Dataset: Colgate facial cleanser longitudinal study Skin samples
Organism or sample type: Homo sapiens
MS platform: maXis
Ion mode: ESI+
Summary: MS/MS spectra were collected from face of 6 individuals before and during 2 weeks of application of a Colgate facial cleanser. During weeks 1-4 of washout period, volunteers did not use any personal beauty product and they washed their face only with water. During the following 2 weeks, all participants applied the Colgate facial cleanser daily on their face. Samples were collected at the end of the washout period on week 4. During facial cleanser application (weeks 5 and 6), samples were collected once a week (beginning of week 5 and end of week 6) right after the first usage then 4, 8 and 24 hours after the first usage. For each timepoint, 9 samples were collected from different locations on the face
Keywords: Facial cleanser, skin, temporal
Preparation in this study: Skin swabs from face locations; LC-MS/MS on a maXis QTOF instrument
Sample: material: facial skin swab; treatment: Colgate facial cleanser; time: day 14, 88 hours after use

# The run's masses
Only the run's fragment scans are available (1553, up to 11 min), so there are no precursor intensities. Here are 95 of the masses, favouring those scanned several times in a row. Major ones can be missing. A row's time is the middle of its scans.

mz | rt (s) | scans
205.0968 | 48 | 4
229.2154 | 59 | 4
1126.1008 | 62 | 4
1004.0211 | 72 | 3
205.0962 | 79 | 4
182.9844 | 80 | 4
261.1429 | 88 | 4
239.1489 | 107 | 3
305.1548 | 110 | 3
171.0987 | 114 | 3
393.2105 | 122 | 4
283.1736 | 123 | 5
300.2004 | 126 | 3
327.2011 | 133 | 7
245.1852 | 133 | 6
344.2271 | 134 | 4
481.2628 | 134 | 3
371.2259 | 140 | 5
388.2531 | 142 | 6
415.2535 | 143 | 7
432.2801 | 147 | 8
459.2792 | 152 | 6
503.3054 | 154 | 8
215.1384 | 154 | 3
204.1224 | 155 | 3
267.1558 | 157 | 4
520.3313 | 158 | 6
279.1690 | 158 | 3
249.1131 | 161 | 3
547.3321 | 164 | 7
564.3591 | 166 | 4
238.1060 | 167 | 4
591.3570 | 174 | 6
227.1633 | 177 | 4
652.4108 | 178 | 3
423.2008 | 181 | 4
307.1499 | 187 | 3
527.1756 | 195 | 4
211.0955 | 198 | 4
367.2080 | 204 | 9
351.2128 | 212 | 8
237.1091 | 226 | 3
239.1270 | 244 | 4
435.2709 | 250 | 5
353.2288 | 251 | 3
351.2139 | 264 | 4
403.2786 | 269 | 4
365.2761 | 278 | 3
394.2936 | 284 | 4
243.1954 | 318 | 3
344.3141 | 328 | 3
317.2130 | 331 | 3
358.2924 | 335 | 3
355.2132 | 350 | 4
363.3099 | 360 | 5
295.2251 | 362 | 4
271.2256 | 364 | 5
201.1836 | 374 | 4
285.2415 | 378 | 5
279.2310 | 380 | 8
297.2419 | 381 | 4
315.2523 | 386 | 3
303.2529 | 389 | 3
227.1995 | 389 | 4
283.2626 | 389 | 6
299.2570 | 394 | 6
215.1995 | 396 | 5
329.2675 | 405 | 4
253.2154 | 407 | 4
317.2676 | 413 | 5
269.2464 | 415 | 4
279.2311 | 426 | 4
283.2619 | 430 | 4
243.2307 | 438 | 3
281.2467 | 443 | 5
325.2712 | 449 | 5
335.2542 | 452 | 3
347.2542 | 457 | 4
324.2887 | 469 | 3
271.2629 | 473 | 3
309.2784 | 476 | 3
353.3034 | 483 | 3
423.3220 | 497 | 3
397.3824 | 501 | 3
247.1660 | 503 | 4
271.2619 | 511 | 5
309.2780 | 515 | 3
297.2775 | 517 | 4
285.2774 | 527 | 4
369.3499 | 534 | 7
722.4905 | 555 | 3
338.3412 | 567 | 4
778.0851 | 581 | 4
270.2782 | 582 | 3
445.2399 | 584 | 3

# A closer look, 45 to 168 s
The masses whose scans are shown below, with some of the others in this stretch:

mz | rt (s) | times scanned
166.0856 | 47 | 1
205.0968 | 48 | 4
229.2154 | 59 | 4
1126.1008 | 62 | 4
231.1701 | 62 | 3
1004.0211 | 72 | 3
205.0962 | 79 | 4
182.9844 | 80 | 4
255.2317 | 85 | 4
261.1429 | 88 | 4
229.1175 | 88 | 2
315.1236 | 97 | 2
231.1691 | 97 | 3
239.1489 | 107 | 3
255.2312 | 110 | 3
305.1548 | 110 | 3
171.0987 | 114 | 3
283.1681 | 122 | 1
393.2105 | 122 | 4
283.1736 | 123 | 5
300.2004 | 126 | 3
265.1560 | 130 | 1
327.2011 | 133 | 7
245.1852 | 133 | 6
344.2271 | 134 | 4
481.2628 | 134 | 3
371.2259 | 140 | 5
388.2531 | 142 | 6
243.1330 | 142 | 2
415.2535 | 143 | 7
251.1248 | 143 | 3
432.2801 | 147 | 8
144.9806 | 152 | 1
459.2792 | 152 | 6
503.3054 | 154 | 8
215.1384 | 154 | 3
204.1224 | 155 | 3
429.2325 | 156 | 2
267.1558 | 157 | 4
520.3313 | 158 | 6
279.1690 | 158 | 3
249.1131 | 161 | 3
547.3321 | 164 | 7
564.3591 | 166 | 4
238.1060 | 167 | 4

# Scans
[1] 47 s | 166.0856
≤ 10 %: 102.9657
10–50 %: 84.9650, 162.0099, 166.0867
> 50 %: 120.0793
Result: Likely formula C9H11NO2 ([M+H]+, ion C9H12NO2+).
Chance of each structure for C9H11NO2 [M+H]+: Phenylalanine, NC(Cc1ccccc1)C(=O)O 34%; other 66%
Assigned peaks: 166.0867 precursor; 120.0793 C8H10N+

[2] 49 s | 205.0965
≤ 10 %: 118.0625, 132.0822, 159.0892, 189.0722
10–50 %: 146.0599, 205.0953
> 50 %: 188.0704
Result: Tryptophan, C11H12N2O2, [M+H]+, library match (level 2). SMILES NC(Cc1c[nH]c2ccccc12)C(=O)O Alternative with the same formula: O=C(O)CNCc1c[nH]c2ccccc12.
Assigned peaks: 205.0953 precursor; 188.0704 C11H10NO2+; 146.0599 C9H8NO+

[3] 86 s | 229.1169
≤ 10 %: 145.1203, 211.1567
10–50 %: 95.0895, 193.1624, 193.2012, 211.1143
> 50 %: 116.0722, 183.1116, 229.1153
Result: Composition C10H17N2O4+; not identified further. This scan alone may not settle the call.

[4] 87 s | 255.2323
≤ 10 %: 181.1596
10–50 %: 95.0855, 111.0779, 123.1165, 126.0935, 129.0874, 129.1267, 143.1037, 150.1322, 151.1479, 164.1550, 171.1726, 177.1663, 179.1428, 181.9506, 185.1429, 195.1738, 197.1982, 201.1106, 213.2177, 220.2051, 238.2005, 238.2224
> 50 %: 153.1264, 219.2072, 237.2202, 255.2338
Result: Precursor loses H2O to 237.2202. By mass alone: 151.1479 C11H19+, 123.1165 C9H15+, 95.0855 C7H11+.

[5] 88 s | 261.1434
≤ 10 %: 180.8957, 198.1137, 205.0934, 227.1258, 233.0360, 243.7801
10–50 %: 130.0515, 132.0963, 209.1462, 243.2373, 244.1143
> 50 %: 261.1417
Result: Composition C11H21N2O5+; not identified further. This scan alone may not settle the call.

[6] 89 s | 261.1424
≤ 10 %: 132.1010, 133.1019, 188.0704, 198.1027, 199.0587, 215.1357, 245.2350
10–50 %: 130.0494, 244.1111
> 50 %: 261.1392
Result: Precursor loses CH2O2 to 215.1357, C5H7NO3 to 132.1010. By mass alone: 130.0494 C5H8NO3+.

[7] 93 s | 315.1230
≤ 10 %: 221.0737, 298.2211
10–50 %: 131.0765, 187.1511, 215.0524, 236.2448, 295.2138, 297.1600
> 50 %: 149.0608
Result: Ion formula probably C18H19O5+. This scan alone may not settle the call.

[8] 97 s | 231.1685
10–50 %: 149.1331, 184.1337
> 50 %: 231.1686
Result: Ion formula probably C11H23N2O3+. This scan alone may not settle the call.

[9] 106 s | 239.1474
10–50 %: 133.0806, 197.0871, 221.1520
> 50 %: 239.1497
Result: Composition C10H23O6+; not identified further. This scan alone may not settle the call.

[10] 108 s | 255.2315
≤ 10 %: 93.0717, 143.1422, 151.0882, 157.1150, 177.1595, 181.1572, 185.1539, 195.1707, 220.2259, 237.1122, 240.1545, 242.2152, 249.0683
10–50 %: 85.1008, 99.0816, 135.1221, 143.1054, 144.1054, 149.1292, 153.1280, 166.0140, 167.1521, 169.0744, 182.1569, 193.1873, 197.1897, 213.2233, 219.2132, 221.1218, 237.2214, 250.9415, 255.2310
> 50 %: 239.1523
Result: Ion formula probably C16H31O2+. Some main peaks are unassigned, so the spectrum may be mixed.

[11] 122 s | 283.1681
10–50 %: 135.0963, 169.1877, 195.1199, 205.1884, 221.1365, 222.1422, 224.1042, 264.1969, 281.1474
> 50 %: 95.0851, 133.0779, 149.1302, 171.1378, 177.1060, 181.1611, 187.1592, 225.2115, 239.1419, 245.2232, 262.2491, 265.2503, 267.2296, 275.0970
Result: By mass alone: 95.0851 C7H11+.

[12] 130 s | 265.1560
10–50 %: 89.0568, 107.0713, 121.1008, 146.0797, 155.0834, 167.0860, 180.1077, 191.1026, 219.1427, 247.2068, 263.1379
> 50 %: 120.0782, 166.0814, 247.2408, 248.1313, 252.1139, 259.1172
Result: By mass alone: 146.0797 C6H12NO3+, 121.1008 C9H13+.

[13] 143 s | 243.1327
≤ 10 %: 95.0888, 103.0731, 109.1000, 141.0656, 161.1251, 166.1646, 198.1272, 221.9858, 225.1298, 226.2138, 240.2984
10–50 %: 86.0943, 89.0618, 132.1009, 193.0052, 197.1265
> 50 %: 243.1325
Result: Likely formula C11H18N2O4 ([M+H]+, ion C11H19N2O4+).
Chance of each structure for C11H18N2O4 [M+H]+: Pyroglutamylleucine, CC(C)CC(NC(=O)C1CCC(=O)N1)C(=O)O 37%; PyroglutamylIsoleucine, CCC(C)C(NC(=O)C1CCC(=O)N1)C(=O)O 9%; other 54%
Assigned peaks: 243.1325 precursor; 197.1265 C10H17N2O2+; 141.0656 C6H9N2O2+; 132.1009 C6H14NO2+; 109.1000 C8H13+

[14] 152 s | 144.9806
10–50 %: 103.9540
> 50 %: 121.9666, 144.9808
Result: Ion formula probably C2H7ClO3P+. This scan alone may not settle the call.

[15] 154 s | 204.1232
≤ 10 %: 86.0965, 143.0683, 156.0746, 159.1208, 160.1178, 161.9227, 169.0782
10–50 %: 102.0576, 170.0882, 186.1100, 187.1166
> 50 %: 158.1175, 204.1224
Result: Composition C9H18NO4+; not identified further.
Assigned peaks: 204.1224 precursor; 158.1175 C8H16NO2+; 86.0965 C5H12N+

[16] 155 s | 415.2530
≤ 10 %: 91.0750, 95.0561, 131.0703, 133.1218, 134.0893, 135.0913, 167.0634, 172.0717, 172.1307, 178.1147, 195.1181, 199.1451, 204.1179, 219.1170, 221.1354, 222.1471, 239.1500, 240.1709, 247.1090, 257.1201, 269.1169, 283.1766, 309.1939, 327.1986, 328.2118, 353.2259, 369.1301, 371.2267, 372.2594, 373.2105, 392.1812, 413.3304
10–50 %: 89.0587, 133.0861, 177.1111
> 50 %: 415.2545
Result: [M+H]+ of C18H38O10. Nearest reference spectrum Nonaethylene glycol, C(CO)OCCOCCOCCOCCOCCOCCOCCOCCO; the fit is partial, so an isomer is as likely.
Assigned peaks: 415.2545 precursor; 371.2267 C16H35O9+; 327.1986 C14H31O8+; 177.1111 C8H17O4+; 133.0861 C6H13O3+; 131.0703 C6H11O3+; 91.0750 C4H11O2+; 89.0587 C4H9O2+

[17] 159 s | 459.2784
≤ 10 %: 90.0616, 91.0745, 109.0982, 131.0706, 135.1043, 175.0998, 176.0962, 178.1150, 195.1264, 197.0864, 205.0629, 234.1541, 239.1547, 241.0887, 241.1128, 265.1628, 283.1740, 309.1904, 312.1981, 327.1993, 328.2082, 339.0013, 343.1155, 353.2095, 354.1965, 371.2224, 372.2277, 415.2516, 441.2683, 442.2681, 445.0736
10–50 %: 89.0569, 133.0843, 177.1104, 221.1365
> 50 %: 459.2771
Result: Composition C20H43O11+; not identified further. Possibly formed in the source.
Assigned peaks: 459.2771 precursor; 415.2516 C18H39O10+; 327.1993 C14H31O8+; 309.1904 C14H29O7+; 283.1740 C12H27O7+; 265.1628 C12H25O6+; 241.0887 C8H17O8+; 221.1365 C10H21O5+; 177.1104 C8H17O4+; 133.0843 C6H13O3+; 131.0706 C6H11O3+; 91.0745 C4H11O2+

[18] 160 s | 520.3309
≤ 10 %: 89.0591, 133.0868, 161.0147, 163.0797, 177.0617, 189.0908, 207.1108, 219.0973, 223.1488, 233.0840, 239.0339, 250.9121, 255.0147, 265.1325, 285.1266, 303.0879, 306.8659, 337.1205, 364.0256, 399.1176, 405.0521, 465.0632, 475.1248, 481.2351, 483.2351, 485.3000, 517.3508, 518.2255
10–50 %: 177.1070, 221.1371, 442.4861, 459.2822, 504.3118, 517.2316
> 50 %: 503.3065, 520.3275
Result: [M+NH4]+ of C22H46O12, probably undecaethylene glycol, OCCOCCOCCOCCOCCOCCOCCOCCOCCOCCOCCO. This scan alone may not settle the call.
Chance of each structure for C22H46O12 [M+NH4]+: undecaethylene glycol, OCCOCCOCCOCCOCCOCCOCCOCCOCCOCCOCCO 87%; other 13%
Assigned peaks: 520.3275 precursor; 503.3065 C22H47O12+; 221.1371 C10H21O5+ (piece *CCOCCOCCOCCOCCO); 189.0908 C12H13O2+; 89.0591 C4H9O2+ (piece *CCOCCO)

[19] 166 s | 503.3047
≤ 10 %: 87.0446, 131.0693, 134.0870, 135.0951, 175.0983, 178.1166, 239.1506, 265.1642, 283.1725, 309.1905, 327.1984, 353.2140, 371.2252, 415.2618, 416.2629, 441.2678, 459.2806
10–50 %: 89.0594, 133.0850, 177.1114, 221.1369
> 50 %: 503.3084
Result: Elutes with scan 18, and together they fit one molecule, C22H46O12, as [M+NH4]+ there and [M+H]+ here. Level 3: C22H46O12 | [M+H]+ | undecaethylene glycol or isomer | OCCOCCOCCOCCOCCOCCOCCOCCOCCOCCOCCO.
Assigned peaks: 503.3084 precursor; 459.2806 C20H43O11+; 327.1984 C14H31O8+; 283.1725 C12H27O7+; 265.1642 C12H25O6+; 221.1369 C10H21O5+; 177.1114 C8H17O4+; 133.0850 C6H13O3+; 131.0693 C6H11O3+; 89.0594 C4H9O2+; 87.0446 C4H7O2+

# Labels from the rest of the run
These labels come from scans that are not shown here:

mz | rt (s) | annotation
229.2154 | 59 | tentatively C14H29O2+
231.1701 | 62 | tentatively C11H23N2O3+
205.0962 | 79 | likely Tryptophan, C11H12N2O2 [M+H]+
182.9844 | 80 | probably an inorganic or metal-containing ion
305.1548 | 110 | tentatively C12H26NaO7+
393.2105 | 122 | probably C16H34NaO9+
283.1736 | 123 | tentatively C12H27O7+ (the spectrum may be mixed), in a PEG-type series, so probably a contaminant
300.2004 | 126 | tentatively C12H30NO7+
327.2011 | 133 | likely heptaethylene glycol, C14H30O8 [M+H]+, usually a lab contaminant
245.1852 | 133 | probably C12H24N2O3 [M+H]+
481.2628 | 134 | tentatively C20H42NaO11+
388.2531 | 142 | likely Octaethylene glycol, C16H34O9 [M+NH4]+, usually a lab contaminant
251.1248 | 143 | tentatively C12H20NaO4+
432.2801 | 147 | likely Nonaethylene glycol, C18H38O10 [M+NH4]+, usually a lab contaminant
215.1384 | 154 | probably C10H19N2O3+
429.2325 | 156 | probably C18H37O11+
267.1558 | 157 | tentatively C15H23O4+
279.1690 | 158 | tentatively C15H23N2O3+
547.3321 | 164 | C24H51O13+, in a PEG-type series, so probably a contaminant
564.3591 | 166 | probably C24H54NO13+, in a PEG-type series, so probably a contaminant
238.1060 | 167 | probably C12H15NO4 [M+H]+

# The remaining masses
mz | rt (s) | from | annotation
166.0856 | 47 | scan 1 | probably C9H11NO2 [M+H]+
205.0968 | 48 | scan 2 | putatively Tryptophan or an isomer, C11H12N2O2 [M+H]+
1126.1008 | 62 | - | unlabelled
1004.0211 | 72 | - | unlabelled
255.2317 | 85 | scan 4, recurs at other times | unlabelled (perhaps background, or a peak's tail)
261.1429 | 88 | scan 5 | probably C11H21N2O5+
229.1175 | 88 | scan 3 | probably C10H17N2O4+
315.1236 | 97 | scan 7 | tentatively C18H19O5+
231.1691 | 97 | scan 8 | tentatively C11H23N2O3+
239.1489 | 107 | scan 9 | probably C10H23O6+, in a PEG-type series, so probably a contaminant
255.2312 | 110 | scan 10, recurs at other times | tentatively C16H31O2+ (the spectrum may be mixed) (perhaps background, or a peak's tail)
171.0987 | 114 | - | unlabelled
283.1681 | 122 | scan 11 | unlabelled
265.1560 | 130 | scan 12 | unlabelled
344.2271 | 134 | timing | probably [M+NH4]+ of the molecule that gives 327.2011 (likely heptaethylene glycol), usually a lab contaminant
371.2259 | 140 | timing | probably [M+H]+ of the molecule that gives 388.2531 (likely Octaethylene glycol), usually a lab contaminant
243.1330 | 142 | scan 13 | probably C11H18N2O4 [M+H]+
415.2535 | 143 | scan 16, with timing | probably [M+H]+ of the molecule that gives 432.2801 (likely Nonaethylene glycol), usually a lab contaminant
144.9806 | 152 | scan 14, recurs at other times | tentatively C2H7ClO3P+ (perhaps background, or a peak's tail)
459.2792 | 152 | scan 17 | C20H43O11+, in a PEG-type series, so probably a contaminant
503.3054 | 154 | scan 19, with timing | probably [M+H]+ of the molecule that gives 520.3313 (likely undecaethylene glycol), usually a lab contaminant
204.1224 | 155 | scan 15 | C9H18NO4+
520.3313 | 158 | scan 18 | likely undecaethylene glycol, C22H46O12 [M+NH4]+, usually a lab contaminant
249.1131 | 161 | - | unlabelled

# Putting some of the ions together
- At 133 s, 2 masses probably come from one molecule, likely heptaethylene glycol (C14H30O8), usually a lab contaminant: 327.2011 [M+H]+ and 344.2271 [M+NH4]+.
- At 142 s, 2 masses probably come from one molecule, likely Octaethylene glycol (C16H34O9), usually a lab contaminant: 388.2531 [M+NH4]+ and 371.2259 [M+H]+.
- At 147 s, 2 masses probably come from one molecule, likely Nonaethylene glycol (C18H38O10), usually a lab contaminant: 432.2801 [M+NH4]+ and 415.2535 [M+H]+.
- At 158 s, 2 masses probably come from one molecule, likely undecaethylene glycol (C22H46O12), usually a lab contaminant: 520.3313 [M+NH4]+ and 503.3054 [M+H]+.